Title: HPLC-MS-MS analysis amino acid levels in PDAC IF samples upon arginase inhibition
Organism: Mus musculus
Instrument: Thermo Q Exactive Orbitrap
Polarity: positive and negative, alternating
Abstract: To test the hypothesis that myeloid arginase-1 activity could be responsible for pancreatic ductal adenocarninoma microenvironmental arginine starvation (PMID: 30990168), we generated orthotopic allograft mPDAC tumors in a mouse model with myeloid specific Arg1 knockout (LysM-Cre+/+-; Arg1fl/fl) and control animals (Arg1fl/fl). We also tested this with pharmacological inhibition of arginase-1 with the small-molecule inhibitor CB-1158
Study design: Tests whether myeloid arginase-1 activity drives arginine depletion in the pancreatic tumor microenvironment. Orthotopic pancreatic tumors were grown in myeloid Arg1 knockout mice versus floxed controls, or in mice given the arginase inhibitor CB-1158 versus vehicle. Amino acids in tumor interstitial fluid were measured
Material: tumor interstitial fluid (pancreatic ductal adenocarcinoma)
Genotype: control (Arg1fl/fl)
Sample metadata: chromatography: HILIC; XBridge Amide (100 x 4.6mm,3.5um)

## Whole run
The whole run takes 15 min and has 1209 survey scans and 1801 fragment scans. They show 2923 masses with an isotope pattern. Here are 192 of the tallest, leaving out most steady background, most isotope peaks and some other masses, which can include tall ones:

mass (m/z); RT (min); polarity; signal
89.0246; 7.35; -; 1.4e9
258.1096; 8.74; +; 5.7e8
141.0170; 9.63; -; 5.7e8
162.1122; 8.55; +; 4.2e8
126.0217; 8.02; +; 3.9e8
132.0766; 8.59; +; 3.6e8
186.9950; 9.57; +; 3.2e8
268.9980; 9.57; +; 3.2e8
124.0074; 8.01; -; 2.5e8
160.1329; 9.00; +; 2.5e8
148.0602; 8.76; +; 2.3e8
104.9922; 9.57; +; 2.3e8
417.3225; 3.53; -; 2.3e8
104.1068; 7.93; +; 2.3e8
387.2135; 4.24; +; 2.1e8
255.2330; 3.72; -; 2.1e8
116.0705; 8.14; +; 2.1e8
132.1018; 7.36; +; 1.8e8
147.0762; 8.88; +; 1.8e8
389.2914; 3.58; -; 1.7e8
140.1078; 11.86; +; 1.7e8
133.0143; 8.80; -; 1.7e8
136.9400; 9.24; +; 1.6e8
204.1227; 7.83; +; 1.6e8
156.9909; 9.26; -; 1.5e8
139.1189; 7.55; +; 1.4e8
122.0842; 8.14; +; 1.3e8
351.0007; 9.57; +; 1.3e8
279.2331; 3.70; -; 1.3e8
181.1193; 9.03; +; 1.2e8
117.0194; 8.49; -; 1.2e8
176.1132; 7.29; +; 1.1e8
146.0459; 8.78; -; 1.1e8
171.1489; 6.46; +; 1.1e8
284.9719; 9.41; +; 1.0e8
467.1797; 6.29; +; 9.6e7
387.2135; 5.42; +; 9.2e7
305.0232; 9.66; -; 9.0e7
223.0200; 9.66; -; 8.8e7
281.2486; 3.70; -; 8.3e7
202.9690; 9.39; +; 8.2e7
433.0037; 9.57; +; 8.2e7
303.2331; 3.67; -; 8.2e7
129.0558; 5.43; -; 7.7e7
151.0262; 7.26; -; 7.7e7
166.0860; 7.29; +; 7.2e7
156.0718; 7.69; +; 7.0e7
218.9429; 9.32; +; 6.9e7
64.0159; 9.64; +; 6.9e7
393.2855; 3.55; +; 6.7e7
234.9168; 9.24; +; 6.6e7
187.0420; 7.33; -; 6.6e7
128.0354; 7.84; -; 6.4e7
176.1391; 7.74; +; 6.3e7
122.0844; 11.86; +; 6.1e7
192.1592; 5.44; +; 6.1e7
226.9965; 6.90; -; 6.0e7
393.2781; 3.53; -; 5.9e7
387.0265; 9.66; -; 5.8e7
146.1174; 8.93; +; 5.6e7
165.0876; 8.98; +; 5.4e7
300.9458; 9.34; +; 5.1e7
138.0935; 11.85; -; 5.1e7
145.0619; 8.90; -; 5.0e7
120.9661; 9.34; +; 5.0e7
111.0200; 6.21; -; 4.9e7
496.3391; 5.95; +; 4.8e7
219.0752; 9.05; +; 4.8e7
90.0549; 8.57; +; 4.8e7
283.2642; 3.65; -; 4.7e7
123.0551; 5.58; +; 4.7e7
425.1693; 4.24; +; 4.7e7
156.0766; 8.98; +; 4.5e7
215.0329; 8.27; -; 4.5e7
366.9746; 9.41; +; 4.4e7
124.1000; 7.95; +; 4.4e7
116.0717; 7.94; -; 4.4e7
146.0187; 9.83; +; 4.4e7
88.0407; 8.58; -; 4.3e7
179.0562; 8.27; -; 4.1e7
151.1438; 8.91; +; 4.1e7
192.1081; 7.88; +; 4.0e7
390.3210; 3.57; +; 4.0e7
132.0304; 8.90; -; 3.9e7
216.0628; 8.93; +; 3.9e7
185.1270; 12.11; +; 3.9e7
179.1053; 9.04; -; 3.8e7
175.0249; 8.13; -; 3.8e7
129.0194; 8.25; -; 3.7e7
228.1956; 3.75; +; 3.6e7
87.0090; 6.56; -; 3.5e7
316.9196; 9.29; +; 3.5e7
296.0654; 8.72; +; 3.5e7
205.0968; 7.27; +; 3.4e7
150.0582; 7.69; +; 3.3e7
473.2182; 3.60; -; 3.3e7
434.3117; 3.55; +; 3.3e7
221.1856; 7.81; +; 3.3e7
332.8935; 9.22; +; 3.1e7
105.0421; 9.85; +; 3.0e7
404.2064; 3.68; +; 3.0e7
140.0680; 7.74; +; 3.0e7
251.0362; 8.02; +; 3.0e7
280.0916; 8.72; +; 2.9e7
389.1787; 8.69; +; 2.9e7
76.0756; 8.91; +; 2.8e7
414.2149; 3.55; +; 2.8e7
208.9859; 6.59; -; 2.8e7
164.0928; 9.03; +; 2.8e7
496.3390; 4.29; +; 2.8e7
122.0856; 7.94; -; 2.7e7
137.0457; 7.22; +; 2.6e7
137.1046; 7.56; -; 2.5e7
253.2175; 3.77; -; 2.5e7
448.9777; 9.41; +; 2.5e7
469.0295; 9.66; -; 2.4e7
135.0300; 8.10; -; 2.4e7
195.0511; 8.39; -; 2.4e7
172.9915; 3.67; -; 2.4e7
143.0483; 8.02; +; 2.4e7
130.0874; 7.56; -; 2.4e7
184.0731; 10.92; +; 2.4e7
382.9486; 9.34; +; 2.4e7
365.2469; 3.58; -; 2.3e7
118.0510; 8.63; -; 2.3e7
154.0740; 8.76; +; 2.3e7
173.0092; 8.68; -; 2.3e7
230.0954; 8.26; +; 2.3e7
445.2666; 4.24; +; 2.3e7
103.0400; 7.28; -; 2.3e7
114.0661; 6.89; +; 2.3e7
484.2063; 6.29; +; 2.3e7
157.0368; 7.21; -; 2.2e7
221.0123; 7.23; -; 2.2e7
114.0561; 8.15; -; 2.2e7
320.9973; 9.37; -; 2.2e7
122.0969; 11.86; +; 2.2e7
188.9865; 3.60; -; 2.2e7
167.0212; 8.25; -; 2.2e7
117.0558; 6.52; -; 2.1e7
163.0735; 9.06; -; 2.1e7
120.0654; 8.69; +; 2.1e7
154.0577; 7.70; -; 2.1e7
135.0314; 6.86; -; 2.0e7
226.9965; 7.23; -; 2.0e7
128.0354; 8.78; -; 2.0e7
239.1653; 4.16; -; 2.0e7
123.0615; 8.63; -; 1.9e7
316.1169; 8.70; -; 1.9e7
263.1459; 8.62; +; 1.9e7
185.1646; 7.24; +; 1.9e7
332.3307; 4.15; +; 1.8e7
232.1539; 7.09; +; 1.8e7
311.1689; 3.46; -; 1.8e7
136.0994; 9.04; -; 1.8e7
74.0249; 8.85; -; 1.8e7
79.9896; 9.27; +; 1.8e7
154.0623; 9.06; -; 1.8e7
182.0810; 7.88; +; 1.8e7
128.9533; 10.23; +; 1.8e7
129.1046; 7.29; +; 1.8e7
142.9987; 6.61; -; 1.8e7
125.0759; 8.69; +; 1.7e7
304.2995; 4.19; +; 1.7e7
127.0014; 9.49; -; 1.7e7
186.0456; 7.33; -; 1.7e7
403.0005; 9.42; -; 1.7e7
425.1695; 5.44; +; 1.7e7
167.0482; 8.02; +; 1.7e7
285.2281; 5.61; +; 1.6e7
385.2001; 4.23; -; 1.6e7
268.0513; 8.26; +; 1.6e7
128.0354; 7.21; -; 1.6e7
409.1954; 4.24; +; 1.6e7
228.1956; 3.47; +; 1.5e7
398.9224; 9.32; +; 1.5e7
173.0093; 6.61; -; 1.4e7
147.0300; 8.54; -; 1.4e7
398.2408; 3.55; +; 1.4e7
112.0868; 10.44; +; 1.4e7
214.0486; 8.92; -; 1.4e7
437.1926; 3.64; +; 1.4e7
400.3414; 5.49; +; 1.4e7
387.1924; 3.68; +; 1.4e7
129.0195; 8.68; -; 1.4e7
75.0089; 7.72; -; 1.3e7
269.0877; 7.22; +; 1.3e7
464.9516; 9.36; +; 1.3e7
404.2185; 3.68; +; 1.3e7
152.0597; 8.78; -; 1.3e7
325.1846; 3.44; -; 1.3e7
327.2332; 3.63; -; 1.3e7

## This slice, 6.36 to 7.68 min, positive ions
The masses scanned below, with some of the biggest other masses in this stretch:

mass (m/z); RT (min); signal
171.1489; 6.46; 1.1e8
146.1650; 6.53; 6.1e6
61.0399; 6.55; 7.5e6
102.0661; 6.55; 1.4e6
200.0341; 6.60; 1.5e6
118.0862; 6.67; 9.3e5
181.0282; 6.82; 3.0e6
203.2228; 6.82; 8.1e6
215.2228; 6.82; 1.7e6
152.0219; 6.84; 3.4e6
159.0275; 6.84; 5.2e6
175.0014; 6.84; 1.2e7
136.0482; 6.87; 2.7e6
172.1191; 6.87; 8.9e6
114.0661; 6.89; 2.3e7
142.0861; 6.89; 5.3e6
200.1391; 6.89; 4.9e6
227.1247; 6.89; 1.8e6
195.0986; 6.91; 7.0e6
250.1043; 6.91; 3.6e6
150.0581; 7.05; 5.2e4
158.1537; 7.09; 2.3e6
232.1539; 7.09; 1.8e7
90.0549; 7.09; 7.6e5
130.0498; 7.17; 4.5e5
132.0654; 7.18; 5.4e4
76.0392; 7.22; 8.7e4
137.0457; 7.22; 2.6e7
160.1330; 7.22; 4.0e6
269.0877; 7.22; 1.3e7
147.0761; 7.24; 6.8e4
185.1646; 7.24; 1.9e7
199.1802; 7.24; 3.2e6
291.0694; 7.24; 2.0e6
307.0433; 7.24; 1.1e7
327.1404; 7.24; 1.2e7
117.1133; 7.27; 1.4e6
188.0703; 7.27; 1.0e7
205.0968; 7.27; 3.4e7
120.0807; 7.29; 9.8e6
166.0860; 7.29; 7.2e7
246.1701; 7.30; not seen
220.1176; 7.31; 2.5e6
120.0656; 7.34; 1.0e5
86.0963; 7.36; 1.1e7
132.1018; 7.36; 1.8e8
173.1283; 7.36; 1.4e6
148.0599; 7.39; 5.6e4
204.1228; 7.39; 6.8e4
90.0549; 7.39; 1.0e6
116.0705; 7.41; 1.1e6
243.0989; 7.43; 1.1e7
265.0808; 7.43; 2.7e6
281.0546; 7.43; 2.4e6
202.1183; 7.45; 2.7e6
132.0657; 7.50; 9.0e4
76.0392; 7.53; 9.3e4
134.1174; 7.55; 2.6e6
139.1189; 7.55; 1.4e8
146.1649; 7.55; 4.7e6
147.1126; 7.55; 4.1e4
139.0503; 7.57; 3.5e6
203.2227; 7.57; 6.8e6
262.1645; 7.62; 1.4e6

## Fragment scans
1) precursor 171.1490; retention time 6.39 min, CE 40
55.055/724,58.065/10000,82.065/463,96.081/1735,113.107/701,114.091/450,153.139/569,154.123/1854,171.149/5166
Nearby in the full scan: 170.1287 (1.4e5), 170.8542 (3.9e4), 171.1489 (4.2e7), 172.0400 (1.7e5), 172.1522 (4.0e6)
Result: Likely formula C9H18N2O ([M+H]+, ion C9H19N2O+). (p = 0.98).
Fragment ions: 171.149 = precursor; 154.123 = C9H16NO+ (loss of NH3); 153.139 = C9H17N2+ (loss of H2O); 114.091 = C6H12NO+ (loss of C3H7N); 113.107 = C6H13N2+ (loss of C3H6O); 96.081 = C6H10N+ (loss of C3H9NO); 82.065 = C5H8N+ (loss of C4H11NO); 58.065 = C3H8N+; 55.055 = C4H7+
Possible structures for C9H18N2O [M+H]+ (probability): 38% CC1(C)CC(=NO)CC(C)(C)N1; 62% something else

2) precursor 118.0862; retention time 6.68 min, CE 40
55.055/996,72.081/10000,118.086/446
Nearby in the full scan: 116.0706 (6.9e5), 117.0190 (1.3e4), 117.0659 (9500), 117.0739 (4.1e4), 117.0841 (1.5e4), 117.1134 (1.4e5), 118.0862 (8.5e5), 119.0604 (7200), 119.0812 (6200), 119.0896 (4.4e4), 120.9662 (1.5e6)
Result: Composition C5H12NO2+; not identified further. (p = 1.00).
Fragment ions: 118.086 = precursor; 72.081 = C4H10N+ (loss of CH2O2); 55.055 = C4H7+ (loss of CH5NO2)

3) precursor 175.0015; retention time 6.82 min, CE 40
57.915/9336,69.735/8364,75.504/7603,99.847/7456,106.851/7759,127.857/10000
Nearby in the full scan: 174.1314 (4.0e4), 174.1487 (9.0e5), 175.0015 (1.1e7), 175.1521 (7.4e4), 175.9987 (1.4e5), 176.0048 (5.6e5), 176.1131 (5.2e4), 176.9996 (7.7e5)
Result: Best ion formula, uncertain: C5H4KN4O+. Another ion of the same compound would help confirm this. Much of the strong signal is not assigned to this ion.

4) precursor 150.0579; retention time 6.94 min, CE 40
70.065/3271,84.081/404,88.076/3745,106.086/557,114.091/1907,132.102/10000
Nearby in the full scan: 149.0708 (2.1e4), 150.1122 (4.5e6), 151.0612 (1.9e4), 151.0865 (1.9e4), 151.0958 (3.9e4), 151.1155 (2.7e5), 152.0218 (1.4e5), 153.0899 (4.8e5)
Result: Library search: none. No confident formula. Low-mass fragments fit 88.076 C4H10NO+, 70.065 C4H8N+. Commonly read as 70.065 (proline immonium), though other structures fit. The spectrum may be mixed.

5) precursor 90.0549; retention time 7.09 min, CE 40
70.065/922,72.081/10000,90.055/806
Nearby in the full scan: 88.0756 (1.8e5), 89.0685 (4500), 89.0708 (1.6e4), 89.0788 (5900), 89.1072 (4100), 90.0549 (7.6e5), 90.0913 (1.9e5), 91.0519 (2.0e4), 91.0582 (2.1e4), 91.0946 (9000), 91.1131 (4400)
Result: Composition C3H8NO2+; not identified further. Much of the strong signal is not assigned to this ion.

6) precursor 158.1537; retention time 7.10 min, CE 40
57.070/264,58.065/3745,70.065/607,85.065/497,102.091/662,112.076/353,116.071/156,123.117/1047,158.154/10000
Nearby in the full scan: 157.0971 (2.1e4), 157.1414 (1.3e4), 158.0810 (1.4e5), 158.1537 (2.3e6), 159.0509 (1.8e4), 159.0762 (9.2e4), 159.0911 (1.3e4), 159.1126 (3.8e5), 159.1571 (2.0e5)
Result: Likely 2,2,6,6-Tetramethyl-4-piperidinol, CC1(C)CC(O)CC(C)(C)N1 (C9H19NO, [M+H]+). (p = 0.76).
Fragment ions: 158.154 = precursor; 123.117 = C9H15+ (loss of H2O + NH3); 102.091 = C5H12NO+ (loss of C4H8); 85.065 = C5H9O+ (loss of C4H11N); 70.065 = C4H8N+ (loss of C5H12O); 58.065 = C3H8N+; 57.070 = C4H9+
Possible structures for C9H19NO [M+H]+ (probability): 76% 2,2,6,6-Tetramethyl-4-piperidinol, CC1(C)CC(O)CC(C)(C)N1; 24% something else

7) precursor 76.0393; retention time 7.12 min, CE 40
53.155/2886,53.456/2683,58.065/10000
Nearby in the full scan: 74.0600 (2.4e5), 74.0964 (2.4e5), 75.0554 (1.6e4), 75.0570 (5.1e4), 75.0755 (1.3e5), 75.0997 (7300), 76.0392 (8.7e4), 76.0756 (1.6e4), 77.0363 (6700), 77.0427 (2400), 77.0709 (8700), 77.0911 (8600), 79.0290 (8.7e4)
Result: Best ion formula, uncertain: C2H6NO2+. This scan alone may not settle the call. Much of the strong signal is not assigned to this ion.

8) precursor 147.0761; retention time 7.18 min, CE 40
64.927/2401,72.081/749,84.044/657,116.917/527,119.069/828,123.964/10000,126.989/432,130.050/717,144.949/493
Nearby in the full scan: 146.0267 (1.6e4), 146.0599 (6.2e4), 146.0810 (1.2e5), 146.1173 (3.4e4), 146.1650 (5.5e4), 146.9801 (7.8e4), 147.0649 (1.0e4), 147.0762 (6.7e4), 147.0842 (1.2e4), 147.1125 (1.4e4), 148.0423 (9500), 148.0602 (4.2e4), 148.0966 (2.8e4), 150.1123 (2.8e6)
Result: Composition C5H11N2O3+; not identified further. Much of the strong signal is not assigned to this ion. The spectrum may be mixed.

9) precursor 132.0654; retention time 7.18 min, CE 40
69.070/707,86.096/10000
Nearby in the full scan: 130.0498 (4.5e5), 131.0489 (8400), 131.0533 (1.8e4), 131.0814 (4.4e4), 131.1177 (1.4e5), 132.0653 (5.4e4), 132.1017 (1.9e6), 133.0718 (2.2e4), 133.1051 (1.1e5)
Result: Composition C5H10NO3+; not identified further. This scan alone may not settle the call. Much of the strong signal is not assigned to this ion. The spectrum may be mixed.

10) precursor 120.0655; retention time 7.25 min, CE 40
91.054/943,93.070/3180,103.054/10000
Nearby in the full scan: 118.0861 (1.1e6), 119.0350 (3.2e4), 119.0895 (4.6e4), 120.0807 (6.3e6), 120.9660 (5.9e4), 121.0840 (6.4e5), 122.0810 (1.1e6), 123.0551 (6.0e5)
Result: Composition C4H10NO3+; not identified further. This scan alone may not settle the call. The spectrum may be mixed.

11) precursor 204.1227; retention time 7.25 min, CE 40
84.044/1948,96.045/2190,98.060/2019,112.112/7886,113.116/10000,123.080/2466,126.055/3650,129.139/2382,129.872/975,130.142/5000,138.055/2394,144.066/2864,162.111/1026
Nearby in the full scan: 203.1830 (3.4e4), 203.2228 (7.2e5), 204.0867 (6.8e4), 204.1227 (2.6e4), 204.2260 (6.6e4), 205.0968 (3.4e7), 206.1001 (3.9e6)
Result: Composition C9H18NO4+; not identified further. This scan alone may not settle the call. (p = 0.97) The spectrum may be mixed.
Fragment ions: 144.066 = C6H10NO3+ (loss of C3H8O); 138.055 = C7H8NO2+; 126.055 = C6H8NO2+; 123.080 = C8H11O+; 112.112 = C7H14N+ (loss of C2H4O4); 98.060 = C5H8NO+; 96.045 = C5H6NO+; 84.044 = C4H6NO+
Possible structures for C9H19NO5 [M+H-H2O]+ (probability): 6% 6-(hydroxymethyl)-3-(propan-2-ylamino)oxane-2,4,5-triol, CC(C)NC1C(O)OC(CO)C(O)C1O; 4% 3-amino-6-(hydroxymethyl)-4-propan-2-yloxyoxane-2,5-diol, CC(C)OC1C(N)C(O)OC(CO)C1O; 90% something else

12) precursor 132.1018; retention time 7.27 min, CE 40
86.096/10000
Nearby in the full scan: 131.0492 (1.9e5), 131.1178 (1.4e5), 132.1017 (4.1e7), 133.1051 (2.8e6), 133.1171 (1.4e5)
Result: Likely formula C6H13NO2 ([M+H]+, ion C6H14NO2+). This scan alone may not settle the call. (p = 0.92).
Fragment ions: 86.096 = C5H12N+ (loss of CH2O2)
Possible structures for C6H13NO2 [M+H]+ (probability): 48% Isoleucine, CCC(C)C(N)C(=O)O; 8% Leucine, CC(C)CC(N)C(=O)O; 3% Norleucine, CCCCC(N)C(=O)O; 41% something else

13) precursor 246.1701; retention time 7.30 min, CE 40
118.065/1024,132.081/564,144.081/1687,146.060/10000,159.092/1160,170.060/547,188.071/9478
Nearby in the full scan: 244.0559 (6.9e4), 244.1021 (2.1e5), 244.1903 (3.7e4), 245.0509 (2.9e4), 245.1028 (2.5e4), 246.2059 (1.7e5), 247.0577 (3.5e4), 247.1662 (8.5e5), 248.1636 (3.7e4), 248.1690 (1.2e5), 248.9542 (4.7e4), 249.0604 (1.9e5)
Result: Best ion formula, uncertain: C12H24NO4+. This scan alone may not settle the call. Much of the strong signal is not assigned to this ion.

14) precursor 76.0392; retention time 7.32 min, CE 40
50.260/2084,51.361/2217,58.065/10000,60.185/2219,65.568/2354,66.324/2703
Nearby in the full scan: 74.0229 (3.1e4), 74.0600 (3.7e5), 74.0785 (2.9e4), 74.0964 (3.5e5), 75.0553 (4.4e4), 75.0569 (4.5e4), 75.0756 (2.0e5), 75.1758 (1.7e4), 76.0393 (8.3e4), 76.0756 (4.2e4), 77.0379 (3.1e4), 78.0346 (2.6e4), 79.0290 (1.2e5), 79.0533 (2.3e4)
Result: Best ion formula, uncertain: C2H6NO2+. This scan alone may not settle the call. Much of the strong signal is not assigned to this ion.

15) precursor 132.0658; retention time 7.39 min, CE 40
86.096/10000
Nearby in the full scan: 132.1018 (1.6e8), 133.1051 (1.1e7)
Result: Composition C5H10NO3+; not identified further. This scan alone may not settle the call. Much of the strong signal is not assigned to this ion. The spectrum may be mixed.

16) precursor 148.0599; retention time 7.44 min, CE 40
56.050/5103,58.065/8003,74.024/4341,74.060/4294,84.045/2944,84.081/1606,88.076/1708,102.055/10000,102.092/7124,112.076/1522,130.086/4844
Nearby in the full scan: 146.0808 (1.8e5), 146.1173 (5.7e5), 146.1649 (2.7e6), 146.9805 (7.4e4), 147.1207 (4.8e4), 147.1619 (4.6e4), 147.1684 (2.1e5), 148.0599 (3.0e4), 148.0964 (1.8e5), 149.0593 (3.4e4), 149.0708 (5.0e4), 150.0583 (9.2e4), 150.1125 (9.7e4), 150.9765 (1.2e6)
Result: Likely formula C5H9NO4 ([M+H]+, ion C5H10NO4+). (p = 0.99). Class: Carboxylic acids and derivatives.
Fragment ions: 102.055 = C4H8NO2+ (loss of CH2O2); 84.045 = C4H6NO+ (loss of CH2O2 + H2O); 74.060 = C3H8NO+ (loss of C2H2O3); 74.024 = C2H4NO2+ (loss of C3H6O2); 58.065 = C3H8N+ (loss of C2H2O4); 56.050 = C3H6N+ (loss of C2H4O4)

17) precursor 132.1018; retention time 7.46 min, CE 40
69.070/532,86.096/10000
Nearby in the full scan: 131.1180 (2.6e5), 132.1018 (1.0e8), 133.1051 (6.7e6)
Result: Tentatively Isoleucine, CCC(C)C(N)C(=O)O or a related isomer (C6H13NO2, [M+H]+). (p = 0.53).
Fragment ions: 86.096 = C5H12N+ (loss of CH2O2); 69.070 = C5H9+ (loss of CH5NO2)
Possible structures for C6H13NO2 [M+H]+ (probability): 32% Isoleucine, CCC(C)C(N)C(=O)O; 9% Leucine, CC(C)CC(N)C(=O)O; 3% Norleucine, CCCCC(N)C(=O)O; 56% something else

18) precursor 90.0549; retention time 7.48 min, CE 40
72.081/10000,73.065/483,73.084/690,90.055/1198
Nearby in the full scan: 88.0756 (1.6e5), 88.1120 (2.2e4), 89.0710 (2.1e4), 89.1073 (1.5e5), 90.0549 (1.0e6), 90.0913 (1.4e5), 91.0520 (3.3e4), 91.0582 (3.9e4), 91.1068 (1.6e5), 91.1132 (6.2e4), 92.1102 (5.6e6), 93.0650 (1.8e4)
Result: Best ion formula, uncertain: C3H8NO2+. Much of the strong signal is not assigned to this ion.

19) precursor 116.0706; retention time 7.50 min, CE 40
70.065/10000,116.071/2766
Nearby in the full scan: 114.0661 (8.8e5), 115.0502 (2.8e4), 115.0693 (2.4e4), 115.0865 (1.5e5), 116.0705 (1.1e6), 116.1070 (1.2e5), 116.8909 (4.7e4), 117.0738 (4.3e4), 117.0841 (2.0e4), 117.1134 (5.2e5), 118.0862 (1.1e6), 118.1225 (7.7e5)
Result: Likely formula C5H9NO2 ([M+H]+, ion C5H10NO2+). (p = 0.77).
Fragment ions: 116.071 = precursor; 70.065 = C4H8N+ (loss of CH2O2)
Possible structures for C5H9NO2 [M+H]+ (probability): 34% Proline, O=C(O)C1CCCN1; 66% something else

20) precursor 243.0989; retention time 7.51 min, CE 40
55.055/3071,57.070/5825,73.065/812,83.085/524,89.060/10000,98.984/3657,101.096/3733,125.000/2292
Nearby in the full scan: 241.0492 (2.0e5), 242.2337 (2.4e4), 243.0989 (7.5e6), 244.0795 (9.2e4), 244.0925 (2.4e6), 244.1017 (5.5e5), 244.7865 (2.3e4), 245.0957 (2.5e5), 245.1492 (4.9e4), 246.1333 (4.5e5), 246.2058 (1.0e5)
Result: Tentatively 2-(2-butoxyethoxy)ethyl dihydrogen phosphate, CCCCOCCOCCOP(=O)(O)O (C8H19O6P, [M+H]+). (p = 0.66).
Fragment ions: 125.000 = C2H6O4P+; 101.096 = C6H13O+; 98.984 = H4O4P+; 89.060 = C4H9O2+; 83.085 = C6H11+; 73.065 = C4H9O+; 57.070 = C4H9+; 55.055 = C4H7+
Possible structures for C8H19O6P [M+H]+ (probability): 66% 2-(2-butoxyethoxy)ethyl dihydrogen phosphate, CCCCOCCOCCOP(=O)(O)O; 34% something else

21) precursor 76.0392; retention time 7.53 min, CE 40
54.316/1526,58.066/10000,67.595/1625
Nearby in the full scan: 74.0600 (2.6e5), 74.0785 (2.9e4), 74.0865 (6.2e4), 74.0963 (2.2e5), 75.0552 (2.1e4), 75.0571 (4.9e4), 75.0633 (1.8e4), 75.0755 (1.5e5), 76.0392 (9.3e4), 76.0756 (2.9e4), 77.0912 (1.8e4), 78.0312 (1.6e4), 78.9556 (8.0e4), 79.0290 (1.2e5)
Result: Best ion formula, uncertain: C2H6NO2+. This scan alone may not settle the call. Much of the strong signal is not assigned to this ion.

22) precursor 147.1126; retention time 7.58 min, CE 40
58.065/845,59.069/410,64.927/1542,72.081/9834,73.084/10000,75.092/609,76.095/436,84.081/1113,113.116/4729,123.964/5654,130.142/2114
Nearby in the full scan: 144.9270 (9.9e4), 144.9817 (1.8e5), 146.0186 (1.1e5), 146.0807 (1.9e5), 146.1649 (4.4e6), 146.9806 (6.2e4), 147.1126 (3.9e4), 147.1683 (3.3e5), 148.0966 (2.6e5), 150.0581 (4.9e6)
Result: Composition C6H15N2O2+; not identified further. Much of the strong signal is not assigned to this ion. The spectrum may be mixed.

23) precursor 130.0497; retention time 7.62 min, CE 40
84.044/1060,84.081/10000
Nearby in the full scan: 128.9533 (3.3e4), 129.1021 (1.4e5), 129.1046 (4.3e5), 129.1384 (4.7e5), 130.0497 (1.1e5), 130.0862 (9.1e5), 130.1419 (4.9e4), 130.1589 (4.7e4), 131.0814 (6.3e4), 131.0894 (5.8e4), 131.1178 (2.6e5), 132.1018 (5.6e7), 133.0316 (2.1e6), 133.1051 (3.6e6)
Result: Likely formula C5H7NO3 ([M+H]+, ion C5H8NO3+). Much of the strong signal is not assigned to this ion. The spectrum may be mixed.

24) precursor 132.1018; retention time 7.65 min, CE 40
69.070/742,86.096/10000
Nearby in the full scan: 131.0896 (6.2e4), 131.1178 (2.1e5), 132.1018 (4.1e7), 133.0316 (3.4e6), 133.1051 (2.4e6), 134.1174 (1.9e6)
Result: Likely formula C6H13NO2 ([M+H]+, ion C6H14NO2+). (p = 0.88).
Fragment ions: 86.096 = C5H12N+ (loss of CH2O2); 69.070 = C5H9+ (loss of CH5NO2)

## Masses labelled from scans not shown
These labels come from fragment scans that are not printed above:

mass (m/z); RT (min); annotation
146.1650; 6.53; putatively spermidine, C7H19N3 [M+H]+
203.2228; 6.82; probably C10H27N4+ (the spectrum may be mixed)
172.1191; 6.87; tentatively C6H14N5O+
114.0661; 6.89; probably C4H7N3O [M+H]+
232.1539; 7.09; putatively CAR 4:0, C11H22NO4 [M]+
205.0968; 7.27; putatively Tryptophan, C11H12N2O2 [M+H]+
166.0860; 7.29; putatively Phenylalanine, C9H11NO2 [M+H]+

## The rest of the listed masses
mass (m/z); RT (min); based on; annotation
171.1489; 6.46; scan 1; probably C9H18N2O [M+H]+
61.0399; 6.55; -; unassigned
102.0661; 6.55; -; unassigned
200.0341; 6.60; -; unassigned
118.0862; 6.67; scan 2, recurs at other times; C5H12NO2+ (perhaps background, or a peak's tail)
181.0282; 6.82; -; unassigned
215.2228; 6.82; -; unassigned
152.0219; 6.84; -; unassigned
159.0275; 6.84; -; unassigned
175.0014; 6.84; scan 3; tentatively C5H4KN4O+ (the spectrum may be mixed)
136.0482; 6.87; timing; probably [M+Na]+ of the molecule that gives 114.0661 (C4H7N3O)
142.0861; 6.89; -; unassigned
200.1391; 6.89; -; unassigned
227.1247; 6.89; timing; probably [2M+H]+ of the molecule that gives 114.0661 (C4H7N3O)
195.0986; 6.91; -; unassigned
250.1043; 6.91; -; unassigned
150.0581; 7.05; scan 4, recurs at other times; unassigned (perhaps background, or a peak's tail)
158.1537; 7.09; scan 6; likely 2,2,6,6-Tetramethyl-4-piperidinol, C9H19NO [M+H]+, usually a lab contaminant
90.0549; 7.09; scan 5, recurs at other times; probably C3H8NO2+ (the spectrum may be mixed) (perhaps background, or a peak's tail)
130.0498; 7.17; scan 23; probably C5H7NO3 [M+H]+ (the spectrum may be mixed)
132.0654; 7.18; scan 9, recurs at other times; probably C5H10NO3+ (the spectrum may be mixed) (perhaps background, or a peak's tail)
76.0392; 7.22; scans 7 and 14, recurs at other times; tentatively C2H6NO2+ (the spectrum may be mixed) (perhaps background, or a peak's tail)
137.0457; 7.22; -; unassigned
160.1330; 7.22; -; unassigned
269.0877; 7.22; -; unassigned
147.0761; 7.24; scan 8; probably C5H11N2O3+ (the spectrum may be mixed)
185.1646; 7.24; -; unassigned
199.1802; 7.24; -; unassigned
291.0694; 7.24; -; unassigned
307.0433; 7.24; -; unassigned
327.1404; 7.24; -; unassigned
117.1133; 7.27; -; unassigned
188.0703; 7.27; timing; probably [M+H-NH3]+ of the molecule that gives 205.0968 (putatively Tryptophan)
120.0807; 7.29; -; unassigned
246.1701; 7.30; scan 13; tentatively C12H24NO4+ (the spectrum may be mixed) (not in the survey scan, so doubtful)
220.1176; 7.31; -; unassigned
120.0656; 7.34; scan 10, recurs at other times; probably C4H10NO3+ (the spectrum may be mixed) (perhaps background, or a peak's tail)
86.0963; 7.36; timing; probably an in-source fragment of the molecule that gives 132.1018 (tentatively Isoleucine or an isomer)
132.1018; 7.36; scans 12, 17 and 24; tentatively Isoleucine or an isomer, C6H13NO2 [M+H]+
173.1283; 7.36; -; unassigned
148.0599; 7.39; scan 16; probably C5H9NO4 [M+H]+
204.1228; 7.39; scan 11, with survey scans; probably an isotope peak of 202.1183, and not the ion that its scan alone suggests
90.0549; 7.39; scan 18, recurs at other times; tentatively C3H8NO2+ (the spectrum may be mixed) (perhaps background, or a peak's tail)
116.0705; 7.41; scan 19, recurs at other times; probably C5H9NO2 [M+H]+ (perhaps background, or a peak's tail)
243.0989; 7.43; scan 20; tentatively 2-(2-butoxyethoxy)ethyl dihydrogen phosphate, C8H19O6P [M+H]+, usually a lab contaminant
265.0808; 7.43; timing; probably [M+Na]+ of the molecule that gives 243.0989 (tentatively 2-(2-butoxyethoxy)ethyl dihydrogen phosphate), usually a lab contaminant
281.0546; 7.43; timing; probably [M+K]+ of the molecule that gives 243.0989 (tentatively 2-(2-butoxyethoxy)ethyl dihydrogen phosphate), usually a lab contaminant
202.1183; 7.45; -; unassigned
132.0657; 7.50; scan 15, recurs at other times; probably C5H10NO3+ (the spectrum may be mixed) (perhaps background, or a peak's tail)
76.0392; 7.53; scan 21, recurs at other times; tentatively C2H6NO2+ (the spectrum may be mixed) (perhaps background, or a peak's tail)
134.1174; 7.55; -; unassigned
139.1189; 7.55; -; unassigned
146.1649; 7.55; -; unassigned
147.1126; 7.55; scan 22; probably C6H15N2O2+ (the spectrum may be mixed)
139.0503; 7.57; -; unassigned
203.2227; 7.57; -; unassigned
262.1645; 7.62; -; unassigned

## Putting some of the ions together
- At 6.89 min, 3 masses probably come from one molecule, C4H7N3O: 114.0661 [M+H]+, 136.0482 [M+Na]+ and 227.1247 [2M+H]+.
- At 7.27 min, 2 masses probably come from one molecule, putatively Tryptophan (C11H12N2O2): 205.0968 [M+H]+ and 188.0703 [M+H-NH3]+.
- At 7.36 min, 2 masses probably come from one molecule, tentatively Isoleucine or an isomer (C6H13NO2): 132.1018 [M+H]+ and 86.0963 fragment.
- At 7.43 min, 3 masses probably come from one molecule, tentatively 2-(2-butoxyethoxy)ethyl dihydrogen phosphate (C8H19O6P), usually a lab contaminant: 243.0989 [M+H]+, 265.0808 [M+Na]+ and 281.0546 [M+K]+.